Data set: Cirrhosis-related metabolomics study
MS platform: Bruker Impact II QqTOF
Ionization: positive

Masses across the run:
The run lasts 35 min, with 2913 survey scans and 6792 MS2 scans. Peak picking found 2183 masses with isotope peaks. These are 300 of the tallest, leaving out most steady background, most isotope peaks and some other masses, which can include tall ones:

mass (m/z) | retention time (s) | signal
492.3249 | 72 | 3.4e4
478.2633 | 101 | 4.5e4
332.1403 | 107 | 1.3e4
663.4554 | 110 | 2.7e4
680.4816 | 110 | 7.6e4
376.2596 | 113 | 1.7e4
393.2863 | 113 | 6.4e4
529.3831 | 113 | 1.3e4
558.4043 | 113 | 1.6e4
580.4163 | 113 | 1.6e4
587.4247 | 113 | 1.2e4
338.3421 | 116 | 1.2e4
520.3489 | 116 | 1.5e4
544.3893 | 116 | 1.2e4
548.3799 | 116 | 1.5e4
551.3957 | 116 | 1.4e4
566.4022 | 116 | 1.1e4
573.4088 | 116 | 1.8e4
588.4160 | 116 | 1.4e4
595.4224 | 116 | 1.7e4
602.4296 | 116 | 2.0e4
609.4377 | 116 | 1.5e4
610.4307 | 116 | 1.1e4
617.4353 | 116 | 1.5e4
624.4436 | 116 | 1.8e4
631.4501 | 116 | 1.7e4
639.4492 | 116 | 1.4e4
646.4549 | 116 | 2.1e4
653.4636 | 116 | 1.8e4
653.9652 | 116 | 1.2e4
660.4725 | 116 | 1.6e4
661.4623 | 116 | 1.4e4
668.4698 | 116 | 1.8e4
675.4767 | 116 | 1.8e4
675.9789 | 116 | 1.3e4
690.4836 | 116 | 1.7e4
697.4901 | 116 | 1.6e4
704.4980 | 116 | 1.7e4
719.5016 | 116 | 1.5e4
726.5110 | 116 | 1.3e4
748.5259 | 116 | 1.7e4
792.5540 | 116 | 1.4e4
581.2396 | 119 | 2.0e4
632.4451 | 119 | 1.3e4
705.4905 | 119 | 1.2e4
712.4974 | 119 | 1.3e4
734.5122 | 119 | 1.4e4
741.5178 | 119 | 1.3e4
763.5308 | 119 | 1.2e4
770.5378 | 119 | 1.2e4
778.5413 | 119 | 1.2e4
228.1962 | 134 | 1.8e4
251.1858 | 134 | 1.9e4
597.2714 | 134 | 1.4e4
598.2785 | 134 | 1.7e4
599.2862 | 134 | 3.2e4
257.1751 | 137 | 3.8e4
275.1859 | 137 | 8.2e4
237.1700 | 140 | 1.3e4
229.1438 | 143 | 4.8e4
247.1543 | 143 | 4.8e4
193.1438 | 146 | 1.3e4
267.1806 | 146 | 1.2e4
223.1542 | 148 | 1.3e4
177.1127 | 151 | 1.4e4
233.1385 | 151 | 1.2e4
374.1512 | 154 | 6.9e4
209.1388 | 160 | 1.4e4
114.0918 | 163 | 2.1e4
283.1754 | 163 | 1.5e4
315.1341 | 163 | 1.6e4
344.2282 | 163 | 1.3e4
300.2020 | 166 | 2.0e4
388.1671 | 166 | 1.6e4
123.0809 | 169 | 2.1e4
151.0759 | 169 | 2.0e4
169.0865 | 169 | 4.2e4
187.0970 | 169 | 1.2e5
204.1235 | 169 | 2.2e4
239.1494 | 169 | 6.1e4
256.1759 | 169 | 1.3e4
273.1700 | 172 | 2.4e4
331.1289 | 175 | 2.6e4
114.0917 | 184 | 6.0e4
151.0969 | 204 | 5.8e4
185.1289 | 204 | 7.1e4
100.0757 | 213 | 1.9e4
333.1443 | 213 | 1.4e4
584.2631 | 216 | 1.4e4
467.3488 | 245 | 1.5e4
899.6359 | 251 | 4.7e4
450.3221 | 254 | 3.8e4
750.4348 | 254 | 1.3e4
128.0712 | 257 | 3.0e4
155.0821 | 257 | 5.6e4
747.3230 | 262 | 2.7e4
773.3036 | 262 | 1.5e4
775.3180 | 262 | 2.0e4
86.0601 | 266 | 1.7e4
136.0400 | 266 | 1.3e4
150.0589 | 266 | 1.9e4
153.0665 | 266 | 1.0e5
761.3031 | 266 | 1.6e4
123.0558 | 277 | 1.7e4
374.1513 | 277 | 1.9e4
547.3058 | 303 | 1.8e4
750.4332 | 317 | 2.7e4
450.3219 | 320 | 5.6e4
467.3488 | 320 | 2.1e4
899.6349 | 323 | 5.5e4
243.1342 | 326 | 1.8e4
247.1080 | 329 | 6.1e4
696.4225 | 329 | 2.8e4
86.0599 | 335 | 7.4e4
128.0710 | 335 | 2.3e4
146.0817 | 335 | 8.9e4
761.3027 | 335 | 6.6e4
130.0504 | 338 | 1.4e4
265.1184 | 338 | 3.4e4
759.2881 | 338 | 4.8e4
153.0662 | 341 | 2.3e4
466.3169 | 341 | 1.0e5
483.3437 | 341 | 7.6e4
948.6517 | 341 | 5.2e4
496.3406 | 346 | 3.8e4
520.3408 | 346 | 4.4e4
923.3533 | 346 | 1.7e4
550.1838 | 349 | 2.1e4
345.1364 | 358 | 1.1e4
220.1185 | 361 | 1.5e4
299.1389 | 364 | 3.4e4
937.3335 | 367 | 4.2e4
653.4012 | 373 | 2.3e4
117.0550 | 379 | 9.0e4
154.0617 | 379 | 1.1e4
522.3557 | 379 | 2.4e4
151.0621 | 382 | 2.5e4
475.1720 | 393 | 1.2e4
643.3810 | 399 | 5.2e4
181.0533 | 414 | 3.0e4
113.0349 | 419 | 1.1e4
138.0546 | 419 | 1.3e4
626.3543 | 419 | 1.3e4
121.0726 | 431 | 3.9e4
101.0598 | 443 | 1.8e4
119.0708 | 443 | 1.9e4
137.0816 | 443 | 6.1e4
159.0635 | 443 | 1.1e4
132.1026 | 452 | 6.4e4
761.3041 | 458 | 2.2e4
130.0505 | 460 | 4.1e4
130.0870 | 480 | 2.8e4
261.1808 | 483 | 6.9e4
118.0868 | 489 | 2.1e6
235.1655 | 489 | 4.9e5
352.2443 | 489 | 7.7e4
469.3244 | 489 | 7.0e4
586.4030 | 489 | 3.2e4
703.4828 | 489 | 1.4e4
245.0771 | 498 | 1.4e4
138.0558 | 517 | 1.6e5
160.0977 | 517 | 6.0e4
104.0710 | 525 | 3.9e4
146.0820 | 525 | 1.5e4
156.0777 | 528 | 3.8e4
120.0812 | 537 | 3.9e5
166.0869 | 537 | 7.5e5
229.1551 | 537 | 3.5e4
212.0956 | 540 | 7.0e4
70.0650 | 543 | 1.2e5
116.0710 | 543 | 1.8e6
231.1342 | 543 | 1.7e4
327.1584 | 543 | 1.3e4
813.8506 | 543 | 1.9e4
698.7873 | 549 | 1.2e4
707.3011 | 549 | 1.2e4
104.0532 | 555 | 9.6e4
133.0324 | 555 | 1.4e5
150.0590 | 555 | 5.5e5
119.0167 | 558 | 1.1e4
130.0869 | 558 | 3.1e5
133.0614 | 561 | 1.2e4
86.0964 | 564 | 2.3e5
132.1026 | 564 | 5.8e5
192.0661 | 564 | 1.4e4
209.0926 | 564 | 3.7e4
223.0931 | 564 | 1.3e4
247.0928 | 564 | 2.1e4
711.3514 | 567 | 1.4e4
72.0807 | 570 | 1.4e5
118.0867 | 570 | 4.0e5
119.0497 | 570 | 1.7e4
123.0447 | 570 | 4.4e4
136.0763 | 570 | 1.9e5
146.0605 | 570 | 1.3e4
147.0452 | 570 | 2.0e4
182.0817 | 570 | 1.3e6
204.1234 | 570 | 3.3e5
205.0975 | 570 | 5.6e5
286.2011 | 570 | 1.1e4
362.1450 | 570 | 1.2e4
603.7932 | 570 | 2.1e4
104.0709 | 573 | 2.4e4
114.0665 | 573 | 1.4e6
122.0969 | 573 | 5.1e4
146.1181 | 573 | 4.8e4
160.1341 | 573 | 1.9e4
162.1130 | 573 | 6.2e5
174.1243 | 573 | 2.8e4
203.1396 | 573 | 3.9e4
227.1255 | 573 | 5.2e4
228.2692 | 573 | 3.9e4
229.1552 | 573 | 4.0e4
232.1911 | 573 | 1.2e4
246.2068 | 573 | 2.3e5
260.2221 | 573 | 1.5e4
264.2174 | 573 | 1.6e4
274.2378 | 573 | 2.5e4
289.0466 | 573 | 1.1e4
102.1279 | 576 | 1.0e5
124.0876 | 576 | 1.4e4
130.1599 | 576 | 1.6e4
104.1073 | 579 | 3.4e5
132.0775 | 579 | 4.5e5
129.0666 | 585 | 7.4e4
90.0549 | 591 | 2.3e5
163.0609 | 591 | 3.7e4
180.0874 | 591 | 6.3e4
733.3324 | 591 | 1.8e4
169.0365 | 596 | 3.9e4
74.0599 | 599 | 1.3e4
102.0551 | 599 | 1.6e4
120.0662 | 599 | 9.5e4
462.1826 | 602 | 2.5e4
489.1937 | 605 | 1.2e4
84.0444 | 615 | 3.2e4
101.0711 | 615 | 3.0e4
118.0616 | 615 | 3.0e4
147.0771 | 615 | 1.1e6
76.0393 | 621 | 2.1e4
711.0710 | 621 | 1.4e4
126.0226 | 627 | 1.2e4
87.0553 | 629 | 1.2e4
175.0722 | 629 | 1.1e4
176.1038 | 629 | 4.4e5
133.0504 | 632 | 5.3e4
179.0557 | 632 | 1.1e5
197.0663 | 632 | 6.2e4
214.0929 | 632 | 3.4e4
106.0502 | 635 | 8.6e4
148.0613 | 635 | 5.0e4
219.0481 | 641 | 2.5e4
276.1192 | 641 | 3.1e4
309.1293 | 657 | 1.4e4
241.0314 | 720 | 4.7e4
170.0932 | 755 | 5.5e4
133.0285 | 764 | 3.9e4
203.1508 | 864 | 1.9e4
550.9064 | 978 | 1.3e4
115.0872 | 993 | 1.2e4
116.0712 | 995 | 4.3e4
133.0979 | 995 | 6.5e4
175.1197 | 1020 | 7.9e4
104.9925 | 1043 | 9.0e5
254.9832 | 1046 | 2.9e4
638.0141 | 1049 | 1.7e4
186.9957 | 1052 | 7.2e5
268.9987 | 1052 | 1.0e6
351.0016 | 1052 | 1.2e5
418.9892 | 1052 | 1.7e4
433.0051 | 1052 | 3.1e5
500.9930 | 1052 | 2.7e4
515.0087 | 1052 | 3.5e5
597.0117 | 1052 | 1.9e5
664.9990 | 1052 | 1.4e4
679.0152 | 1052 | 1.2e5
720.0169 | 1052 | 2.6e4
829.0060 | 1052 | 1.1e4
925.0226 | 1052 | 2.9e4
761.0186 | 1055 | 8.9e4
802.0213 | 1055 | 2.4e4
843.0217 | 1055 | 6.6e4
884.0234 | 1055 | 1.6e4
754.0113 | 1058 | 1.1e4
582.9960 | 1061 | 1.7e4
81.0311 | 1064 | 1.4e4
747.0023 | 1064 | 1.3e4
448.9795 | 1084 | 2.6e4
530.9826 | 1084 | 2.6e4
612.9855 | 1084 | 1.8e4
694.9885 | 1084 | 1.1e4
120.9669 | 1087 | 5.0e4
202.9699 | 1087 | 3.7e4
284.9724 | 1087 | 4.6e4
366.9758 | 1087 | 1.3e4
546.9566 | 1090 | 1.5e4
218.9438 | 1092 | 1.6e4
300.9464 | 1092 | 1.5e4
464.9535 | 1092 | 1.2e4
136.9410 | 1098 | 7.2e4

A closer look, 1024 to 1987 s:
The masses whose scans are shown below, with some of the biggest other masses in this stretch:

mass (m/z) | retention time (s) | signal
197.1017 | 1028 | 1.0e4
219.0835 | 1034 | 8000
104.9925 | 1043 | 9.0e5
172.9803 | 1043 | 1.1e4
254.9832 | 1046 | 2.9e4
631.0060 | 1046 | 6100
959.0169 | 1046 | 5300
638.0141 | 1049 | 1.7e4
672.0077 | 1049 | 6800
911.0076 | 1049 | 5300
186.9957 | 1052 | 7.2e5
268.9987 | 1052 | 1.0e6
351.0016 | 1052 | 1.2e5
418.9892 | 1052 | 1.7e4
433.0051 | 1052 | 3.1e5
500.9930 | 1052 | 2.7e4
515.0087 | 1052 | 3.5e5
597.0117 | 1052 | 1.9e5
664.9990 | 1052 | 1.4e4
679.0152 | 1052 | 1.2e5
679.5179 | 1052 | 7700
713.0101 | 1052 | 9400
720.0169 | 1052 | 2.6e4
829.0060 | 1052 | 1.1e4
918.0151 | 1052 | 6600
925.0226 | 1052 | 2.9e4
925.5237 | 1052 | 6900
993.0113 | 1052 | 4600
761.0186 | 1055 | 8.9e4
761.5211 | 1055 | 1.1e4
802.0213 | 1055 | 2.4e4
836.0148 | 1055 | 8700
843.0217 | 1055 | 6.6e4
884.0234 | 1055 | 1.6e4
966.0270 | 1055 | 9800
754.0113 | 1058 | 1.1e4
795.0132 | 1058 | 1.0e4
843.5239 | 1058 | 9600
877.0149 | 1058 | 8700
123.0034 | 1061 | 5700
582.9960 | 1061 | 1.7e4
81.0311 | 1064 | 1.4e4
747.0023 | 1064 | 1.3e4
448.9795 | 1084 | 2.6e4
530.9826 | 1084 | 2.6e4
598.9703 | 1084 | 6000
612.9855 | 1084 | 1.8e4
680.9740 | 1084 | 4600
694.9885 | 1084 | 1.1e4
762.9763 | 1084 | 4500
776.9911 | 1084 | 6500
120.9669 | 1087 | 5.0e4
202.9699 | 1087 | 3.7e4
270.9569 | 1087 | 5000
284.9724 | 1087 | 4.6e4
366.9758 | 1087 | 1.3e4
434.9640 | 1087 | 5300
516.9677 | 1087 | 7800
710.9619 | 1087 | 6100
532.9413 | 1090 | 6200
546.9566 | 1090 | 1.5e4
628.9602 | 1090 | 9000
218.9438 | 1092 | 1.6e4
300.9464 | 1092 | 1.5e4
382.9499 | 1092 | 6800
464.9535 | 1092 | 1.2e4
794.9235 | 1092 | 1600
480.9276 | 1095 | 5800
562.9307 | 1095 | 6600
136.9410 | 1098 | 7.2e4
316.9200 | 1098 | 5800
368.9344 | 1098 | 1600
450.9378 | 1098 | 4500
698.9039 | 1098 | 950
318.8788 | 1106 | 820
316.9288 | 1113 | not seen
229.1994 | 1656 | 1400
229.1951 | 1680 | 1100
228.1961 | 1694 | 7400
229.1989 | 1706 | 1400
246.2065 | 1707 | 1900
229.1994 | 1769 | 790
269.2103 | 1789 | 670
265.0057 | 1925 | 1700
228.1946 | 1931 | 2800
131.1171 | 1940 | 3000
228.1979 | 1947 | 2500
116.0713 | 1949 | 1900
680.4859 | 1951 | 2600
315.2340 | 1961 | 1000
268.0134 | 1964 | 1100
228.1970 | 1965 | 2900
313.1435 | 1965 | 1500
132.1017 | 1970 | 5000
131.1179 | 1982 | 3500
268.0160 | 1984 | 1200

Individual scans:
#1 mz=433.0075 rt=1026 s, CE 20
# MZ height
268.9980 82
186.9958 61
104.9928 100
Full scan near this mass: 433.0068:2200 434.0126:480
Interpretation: Likely salt cluster ion: C10H15O10Na6+. (p = 0.87)

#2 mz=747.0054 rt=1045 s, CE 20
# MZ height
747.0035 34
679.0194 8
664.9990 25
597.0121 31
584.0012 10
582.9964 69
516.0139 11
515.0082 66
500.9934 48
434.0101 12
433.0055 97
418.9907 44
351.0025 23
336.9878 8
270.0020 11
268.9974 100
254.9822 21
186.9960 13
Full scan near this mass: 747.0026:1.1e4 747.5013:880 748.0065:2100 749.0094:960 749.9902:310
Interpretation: Ranked ion formulas (unconfirmed): C26H20O24P+ 0.27.

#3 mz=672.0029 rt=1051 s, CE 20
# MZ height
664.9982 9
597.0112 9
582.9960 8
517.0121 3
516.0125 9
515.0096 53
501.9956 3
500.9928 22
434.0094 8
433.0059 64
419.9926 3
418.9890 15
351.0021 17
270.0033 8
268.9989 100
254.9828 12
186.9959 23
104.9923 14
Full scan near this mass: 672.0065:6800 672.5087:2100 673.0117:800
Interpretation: Reads as multiply charged ion. Another ion of the same compound would help confirm this. (p = 0.90)

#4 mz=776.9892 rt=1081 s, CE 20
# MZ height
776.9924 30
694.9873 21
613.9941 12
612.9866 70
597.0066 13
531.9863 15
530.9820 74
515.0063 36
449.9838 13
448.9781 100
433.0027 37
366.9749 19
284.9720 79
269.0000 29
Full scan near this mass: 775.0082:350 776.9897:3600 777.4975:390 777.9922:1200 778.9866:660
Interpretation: Likely salt cluster ion: C16H27O20PNa9+. (p = 0.86)

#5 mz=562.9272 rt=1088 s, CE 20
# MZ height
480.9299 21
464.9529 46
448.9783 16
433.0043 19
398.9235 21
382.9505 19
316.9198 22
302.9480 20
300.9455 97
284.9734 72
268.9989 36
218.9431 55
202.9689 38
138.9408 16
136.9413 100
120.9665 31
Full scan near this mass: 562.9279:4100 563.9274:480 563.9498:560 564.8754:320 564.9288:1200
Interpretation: Reads as inorganic or metal-containing ion. (p = 0.80)

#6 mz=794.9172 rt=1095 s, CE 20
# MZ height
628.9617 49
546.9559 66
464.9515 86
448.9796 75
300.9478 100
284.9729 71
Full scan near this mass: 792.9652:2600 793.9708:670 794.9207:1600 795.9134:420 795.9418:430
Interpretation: Likely salt cluster ion: C15H25O20PNa7K2+. (p = 0.68)

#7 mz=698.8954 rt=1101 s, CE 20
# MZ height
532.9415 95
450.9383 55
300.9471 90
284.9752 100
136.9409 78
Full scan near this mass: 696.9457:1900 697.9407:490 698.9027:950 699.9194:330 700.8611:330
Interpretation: Reads as inorganic or metal-containing ion. (p = 0.80)

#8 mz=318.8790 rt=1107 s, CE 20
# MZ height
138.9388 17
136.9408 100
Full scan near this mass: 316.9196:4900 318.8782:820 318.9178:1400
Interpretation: Reads as inorganic or metal-containing ion. A better scan would help confirm this. (p = 0.78) The spectrum may be mixed.

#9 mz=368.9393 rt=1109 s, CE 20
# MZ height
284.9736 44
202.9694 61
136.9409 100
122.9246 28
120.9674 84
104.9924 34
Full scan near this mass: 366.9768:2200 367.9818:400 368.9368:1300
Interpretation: Reads as inorganic or metal-containing ion. (p = 0.80)

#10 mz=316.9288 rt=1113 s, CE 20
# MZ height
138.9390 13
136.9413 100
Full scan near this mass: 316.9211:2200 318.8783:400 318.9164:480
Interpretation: Reads as inorganic or metal-containing ion. (p = 0.80)

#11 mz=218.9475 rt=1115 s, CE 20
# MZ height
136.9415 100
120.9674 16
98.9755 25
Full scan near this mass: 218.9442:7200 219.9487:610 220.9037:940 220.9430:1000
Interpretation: Reads as inorganic or metal-containing ion. A better scan would help confirm this. (p = 0.76)

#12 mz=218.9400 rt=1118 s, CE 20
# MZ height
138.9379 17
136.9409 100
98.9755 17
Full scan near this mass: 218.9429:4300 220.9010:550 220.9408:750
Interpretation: Reads as inorganic or metal-containing ion. A better scan would help confirm this. (p = 0.78)

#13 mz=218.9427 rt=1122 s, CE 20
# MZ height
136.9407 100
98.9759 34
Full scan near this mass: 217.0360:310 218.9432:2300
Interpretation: Reads as inorganic or metal-containing ion. (p = 0.80)

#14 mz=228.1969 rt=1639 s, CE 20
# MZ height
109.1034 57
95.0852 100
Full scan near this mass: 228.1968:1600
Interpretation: The ion is C13H26NO2+. A better scan would help confirm this. (p = 0.98).
Peaks: m/z 95.0852 C7H11+ loss of C6H15NO2

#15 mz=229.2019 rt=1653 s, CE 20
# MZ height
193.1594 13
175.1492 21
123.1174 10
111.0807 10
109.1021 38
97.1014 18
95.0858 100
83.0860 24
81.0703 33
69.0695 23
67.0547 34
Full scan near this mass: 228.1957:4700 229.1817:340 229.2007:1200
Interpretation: Ranked ion formulas (unconfirmed): C11H25N4O+ 0.31.

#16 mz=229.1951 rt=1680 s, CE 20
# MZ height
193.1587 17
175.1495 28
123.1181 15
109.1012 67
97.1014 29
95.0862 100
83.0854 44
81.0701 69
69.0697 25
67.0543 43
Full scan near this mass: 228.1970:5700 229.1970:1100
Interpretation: The ion is C17H25+. (p = 0.98).
Peaks: m/z 175.1495 C13H19+ loss of C4H6; m/z 123.1181 C9H15+ loss of C8H10; m/z 109.1012 C8H13+ loss of C9H12; m/z 97.1014 C7H13+ loss of C10H12; m/z 95.0862 C7H11+ loss of C10H14; m/z 83.0854 C6H11+ loss of C11H14; m/z 81.0701 C6H9+ loss of C11H16; m/z 69.0697 C5H9+ loss of C12H16; m/z 67.0543 C5H7+ loss of C12H18

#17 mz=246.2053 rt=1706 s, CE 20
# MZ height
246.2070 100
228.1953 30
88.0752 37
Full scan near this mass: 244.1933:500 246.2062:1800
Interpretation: The ion is C13H28NO3+. (p = 0.95).
Peaks: m/z 246.2070 precursor; m/z 228.1953 C13H26NO2+ loss of H2O; m/z 88.0752 C4H10NO+ loss of C9H18O2
Chance of each structure for C13H27NO3 [M+H]+: N,N-bis(2-hydroxyethyl)nonanamide, CCCCCCCCC(=O)N(CCO)CCO (0.12); none of these (0.88)

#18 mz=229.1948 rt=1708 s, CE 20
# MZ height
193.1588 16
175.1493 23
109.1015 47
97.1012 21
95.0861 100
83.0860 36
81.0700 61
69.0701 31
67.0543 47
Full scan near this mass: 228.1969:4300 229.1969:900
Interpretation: The ion is C17H25+. (p = 0.98).
Peaks: m/z 175.1493 C13H19+ loss of C4H6; m/z 109.1015 C8H13+ loss of C9H12; m/z 97.1012 C7H13+ loss of C10H12; m/z 95.0861 C7H11+ loss of C10H14; m/z 83.0860 C6H11+ loss of C11H14; m/z 81.0700 C6H9+ loss of C11H16; m/z 69.0701 C5H9+ loss of C12H16; m/z 67.0543 C5H7+ loss of C12H18

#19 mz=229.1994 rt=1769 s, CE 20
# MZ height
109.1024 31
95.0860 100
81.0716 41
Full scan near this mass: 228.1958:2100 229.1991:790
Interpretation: The ion is C13H26NO2+. The selected precursor is its M+1 isotope peak. (p = 0.98)

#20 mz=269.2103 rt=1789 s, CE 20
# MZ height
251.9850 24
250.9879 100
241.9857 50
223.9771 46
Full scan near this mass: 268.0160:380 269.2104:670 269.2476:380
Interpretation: Reads as inorganic or metal-containing ion. (p = 0.80)

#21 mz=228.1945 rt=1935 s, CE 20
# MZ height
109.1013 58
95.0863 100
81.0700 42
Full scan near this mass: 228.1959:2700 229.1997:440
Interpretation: The ion is C13H26NO2+. (p = 1.00).
Peaks: m/z 109.1013 C8H13+ loss of C5H13NO2; m/z 95.0863 C7H11+ loss of C6H15NO2; m/z 81.0700 C6H9+ loss of C7H17NO2

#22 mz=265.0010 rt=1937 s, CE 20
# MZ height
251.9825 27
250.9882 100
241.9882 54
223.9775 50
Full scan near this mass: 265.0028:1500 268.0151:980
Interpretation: Reads as inorganic or metal-containing ion. (p = 0.80)

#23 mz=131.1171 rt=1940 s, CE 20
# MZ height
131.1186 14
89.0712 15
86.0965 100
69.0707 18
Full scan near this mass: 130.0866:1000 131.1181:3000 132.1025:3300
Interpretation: C6H15N2O+; most likely C6H14N2O as [M+H]+. No structure assigned. (p = 0.82).
Peaks: m/z 131.1186 precursor; m/z 89.0712 C3H9N2O+ loss of C3H6; m/z 86.0965 C5H12N+ loss of CH3NO; m/z 69.0707 C5H9+ loss of CH6N2O

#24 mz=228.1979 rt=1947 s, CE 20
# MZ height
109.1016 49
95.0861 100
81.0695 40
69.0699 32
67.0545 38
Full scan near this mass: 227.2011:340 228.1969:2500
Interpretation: The ion is C13H26NO2+. A better scan would help confirm this. (p = 0.95).
Peaks: m/z 109.1016 C8H13+ loss of C5H13NO2; m/z 95.0861 C7H11+ loss of C6H15NO2; m/z 81.0695 C6H9+ loss of C7H17NO2; m/z 69.0699 C5H9+ loss of C8H17NO2; m/z 67.0545 C5H7+ loss of C8H19NO2

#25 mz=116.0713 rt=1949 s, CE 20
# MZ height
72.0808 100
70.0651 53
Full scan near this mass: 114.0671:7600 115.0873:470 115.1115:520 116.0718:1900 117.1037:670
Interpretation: Tentatively Proline, O=C(O)C1CCCN1 (C5H9NO2, [M+H]+). A better scan would help confirm this. (p = 0.61).
Peaks: m/z 72.0808 C4H10N+ loss of CO2; m/z 70.0651 C4H8N+ loss of CH2O2
Chance of each structure for C5H9NO2 [M+H]+: Proline, O=C(O)C1CCCN1 (0.61); Allylglycine, C=CCC(N)C(=O)O (0.04); none of these (0.35)

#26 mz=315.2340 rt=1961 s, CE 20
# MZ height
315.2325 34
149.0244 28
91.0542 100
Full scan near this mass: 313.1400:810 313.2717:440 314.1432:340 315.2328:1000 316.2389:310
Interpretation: Ion formula probably C21H31O2+. A better scan would help confirm this. (p = 0.79).
Peaks: m/z 315.2325 precursor; m/z 91.0542 C7H7+

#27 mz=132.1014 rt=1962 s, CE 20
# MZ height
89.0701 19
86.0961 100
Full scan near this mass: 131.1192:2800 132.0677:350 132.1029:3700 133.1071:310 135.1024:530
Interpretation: C6H14NO2+; most likely C6H13NO2 as [M+H]+. No structure assigned. (p = 0.99). Class: Carboxylic acids and derivatives.
Peaks: m/z 86.0961 C5H12N+ loss of CH2O2
Chance of each structure for C6H13NO2 [M+H]+: Leucine, CC(C)CC(N)C(=O)O (0.13); Isoleucine, CCC(C)C(N)C(=O)O (0.07); none of these (0.80)

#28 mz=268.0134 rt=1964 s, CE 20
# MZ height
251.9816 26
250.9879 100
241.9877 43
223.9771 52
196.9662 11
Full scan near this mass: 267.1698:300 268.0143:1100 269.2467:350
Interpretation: Reads as inorganic or metal-containing ion. (p = 0.80)

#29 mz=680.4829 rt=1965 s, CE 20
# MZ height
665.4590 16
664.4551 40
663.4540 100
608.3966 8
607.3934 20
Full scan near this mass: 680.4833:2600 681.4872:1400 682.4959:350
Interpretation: Ion formula probably C42H67NO4P+. This spectrum alone may not be enough to confirm it. (p = 0.63).
Peaks: m/z 663.4540 C42H64O4P+ loss of NH3; m/z 607.3934 C38H56O4P+ loss of C4H11N

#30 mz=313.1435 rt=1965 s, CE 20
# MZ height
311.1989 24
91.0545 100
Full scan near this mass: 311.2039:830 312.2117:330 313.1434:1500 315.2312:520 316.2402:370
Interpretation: Ion formula probably C19H21O4+. (p = 0.62).
Peaks: m/z 91.0545 C7H7+

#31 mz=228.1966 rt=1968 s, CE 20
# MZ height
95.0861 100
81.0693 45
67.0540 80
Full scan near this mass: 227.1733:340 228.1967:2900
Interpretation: The ion is C13H26NO2+. (p = 1.00).
Peaks: m/z 95.0861 C7H11+ loss of C6H15NO2; m/z 81.0693 C6H9+ loss of C7H17NO2; m/z 67.0540 C5H7+ loss of C8H19NO2
Chance of each structure for C13H22O2 [M+NH4]+: 1,5-Dimethyl-1-vinylhex-4-enyl propionate, C=CC(C)(CCC=C(C)C)OC(=O)CC (0.18); none of these (0.82)

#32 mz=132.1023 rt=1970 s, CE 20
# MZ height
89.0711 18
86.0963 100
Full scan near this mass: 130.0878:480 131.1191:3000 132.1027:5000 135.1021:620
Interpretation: C6H14NO2+; most likely C6H13NO2 as [M+H]+. No structure assigned. (p = 0.99). Class: Carboxylic acids and derivatives.
Peaks: m/z 86.0963 C5H12N+ loss of CH2O2
Chance of each structure for C6H13NO2 [M+H]+: Leucine, CC(C)CC(N)C(=O)O (0.13); Isoleucine, CCC(C)C(N)C(=O)O (0.07); none of these (0.80)

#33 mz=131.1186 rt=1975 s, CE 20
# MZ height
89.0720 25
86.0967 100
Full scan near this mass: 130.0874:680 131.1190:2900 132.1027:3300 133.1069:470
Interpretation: C6H15N2O+; most likely C6H14N2O as [M+H]+. No structure assigned. A better scan would help confirm this. (p = 0.81).
Peaks: m/z 89.0720 C3H9N2O+ loss of C3H6; m/z 86.0967 C5H12N+ loss of CH3NO
Chance of each structure for C6H14N2O [M+H]+: 2-(ethylamino)butanamide, CCNC(CC)C(N)=O (0.07); 2-[ethyl(methyl)amino]propanamide, CCN(C)C(C)C(N)=O (0.06); isoleucinamide, CCC(C)C(N)C(N)=O (0.06); CC(C)CC(N)C(N)=O (0.04); none of these (0.77)

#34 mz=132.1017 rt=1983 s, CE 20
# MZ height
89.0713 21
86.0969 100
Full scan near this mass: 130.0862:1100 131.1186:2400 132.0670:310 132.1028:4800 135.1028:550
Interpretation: C6H14NO2+; most likely C6H13NO2 as [M+H]+. No structure assigned. (p = 0.99). Class: Carboxylic acids and derivatives.
Peaks: m/z 86.0969 C5H12N+ loss of CH2O2
Chance of each structure for C6H13NO2 [M+H]+: Leucine, CC(C)CC(N)C(=O)O (0.13); Isoleucine, CCC(C)C(N)C(=O)O (0.07); none of these (0.80)

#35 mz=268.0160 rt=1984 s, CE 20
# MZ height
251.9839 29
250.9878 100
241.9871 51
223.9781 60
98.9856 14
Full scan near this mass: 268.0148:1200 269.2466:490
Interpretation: Reads as inorganic or metal-containing ion. (p = 0.80)

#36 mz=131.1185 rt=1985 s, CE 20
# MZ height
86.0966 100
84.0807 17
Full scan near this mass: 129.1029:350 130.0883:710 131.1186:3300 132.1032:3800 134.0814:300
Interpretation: C6H15N2O+; most likely C6H14N2O as [M+H]+. No structure assigned. (p = 0.81).
Peaks: m/z 86.0966 C5H12N+ loss of CH3NO; m/z 84.0807 C5H10N+ loss of CH5NO

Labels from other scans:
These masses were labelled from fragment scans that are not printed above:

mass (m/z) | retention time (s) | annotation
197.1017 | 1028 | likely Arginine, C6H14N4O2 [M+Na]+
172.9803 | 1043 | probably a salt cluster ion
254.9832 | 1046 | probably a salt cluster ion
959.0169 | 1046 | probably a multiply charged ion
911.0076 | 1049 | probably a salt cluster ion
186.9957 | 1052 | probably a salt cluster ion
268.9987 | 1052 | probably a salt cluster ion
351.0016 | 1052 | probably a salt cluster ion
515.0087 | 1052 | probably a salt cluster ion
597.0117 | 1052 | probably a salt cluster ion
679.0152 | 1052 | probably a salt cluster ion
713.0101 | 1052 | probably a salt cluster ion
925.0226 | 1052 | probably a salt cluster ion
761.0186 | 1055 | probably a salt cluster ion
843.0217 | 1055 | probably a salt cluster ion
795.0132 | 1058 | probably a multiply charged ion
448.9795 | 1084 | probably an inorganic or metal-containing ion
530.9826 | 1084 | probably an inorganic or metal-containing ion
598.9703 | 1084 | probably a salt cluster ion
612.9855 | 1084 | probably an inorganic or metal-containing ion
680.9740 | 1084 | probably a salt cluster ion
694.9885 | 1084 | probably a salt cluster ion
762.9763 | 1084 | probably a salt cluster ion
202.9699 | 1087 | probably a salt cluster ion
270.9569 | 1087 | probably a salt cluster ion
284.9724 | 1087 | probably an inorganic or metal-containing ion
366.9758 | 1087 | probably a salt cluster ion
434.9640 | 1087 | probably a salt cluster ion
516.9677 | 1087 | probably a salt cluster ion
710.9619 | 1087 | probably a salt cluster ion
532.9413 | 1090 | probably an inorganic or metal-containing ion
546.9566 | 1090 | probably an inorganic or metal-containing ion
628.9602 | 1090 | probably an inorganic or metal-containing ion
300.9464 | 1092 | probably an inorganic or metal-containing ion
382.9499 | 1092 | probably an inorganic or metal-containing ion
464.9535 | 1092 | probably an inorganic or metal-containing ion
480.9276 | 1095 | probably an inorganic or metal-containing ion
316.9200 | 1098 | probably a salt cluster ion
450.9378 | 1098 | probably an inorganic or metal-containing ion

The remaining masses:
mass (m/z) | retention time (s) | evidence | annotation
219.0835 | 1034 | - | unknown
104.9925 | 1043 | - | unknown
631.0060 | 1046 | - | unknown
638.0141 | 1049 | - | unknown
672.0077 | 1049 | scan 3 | probably a multiply charged ion
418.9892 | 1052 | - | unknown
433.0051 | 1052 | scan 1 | probably a salt cluster ion
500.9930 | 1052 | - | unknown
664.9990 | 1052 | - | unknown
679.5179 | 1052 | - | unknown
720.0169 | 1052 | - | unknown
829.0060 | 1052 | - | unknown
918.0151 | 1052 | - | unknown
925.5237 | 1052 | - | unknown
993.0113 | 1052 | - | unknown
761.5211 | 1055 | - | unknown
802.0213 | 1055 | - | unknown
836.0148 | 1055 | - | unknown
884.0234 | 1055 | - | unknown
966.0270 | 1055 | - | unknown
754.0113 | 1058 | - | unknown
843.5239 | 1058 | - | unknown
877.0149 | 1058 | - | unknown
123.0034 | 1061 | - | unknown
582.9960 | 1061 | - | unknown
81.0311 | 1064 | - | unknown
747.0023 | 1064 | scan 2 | unknown
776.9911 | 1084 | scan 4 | probably a salt cluster ion
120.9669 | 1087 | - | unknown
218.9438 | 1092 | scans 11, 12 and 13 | probably an inorganic or metal-containing ion
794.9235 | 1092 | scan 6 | probably a salt cluster ion
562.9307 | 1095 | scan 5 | probably an inorganic or metal-containing ion
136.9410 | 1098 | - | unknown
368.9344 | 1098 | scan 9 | probably an inorganic or metal-containing ion
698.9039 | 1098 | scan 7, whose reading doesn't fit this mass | unknown
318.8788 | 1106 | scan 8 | probably an inorganic or metal-containing ion
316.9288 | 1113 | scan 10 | probably an inorganic or metal-containing ion (not in the survey scan, so doubtful)
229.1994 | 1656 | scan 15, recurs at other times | unknown (perhaps background, or a peak's tail)
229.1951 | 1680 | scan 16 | C17H25+
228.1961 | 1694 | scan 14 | probably C13H26NO2+
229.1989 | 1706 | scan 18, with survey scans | probably an isotope peak of 228.1961, and not the ion that its scan alone suggests
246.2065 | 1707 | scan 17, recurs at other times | C13H28NO3+ (perhaps background, or a peak's tail)
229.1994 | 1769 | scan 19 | perhaps an isotope peak of C13H26NO2+
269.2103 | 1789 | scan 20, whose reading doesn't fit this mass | unknown
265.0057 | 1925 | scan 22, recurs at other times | probably an inorganic or metal-containing ion (perhaps background, or a peak's tail)
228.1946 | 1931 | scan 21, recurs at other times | C13H26NO2+ (perhaps background, or a peak's tail)
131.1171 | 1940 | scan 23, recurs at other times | probably C6H14N2O [M+H]+ (perhaps background, or a peak's tail)
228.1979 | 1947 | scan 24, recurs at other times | probably C13H26NO2+ (perhaps background, or a peak's tail)
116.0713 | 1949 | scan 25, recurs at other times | tentatively Proline, C5H9NO2 [M+H]+ (perhaps background, or a peak's tail)
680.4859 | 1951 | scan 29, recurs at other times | tentatively C42H67NO4P+ (perhaps background, or a peak's tail)
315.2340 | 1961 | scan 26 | tentatively C21H31O2+
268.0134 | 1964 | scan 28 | probably an inorganic or metal-containing ion
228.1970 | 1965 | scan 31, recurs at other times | C13H26NO2+ (perhaps background, or a peak's tail)
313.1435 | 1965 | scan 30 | tentatively C19H21O4+
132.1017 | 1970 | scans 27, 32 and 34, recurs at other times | probably C6H13NO2 [M+H]+ (perhaps background, or a peak's tail)
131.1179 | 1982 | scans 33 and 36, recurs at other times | probably C6H14N2O [M+H]+ (perhaps background, or a peak's tail)
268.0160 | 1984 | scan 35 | probably an inorganic or metal-containing ion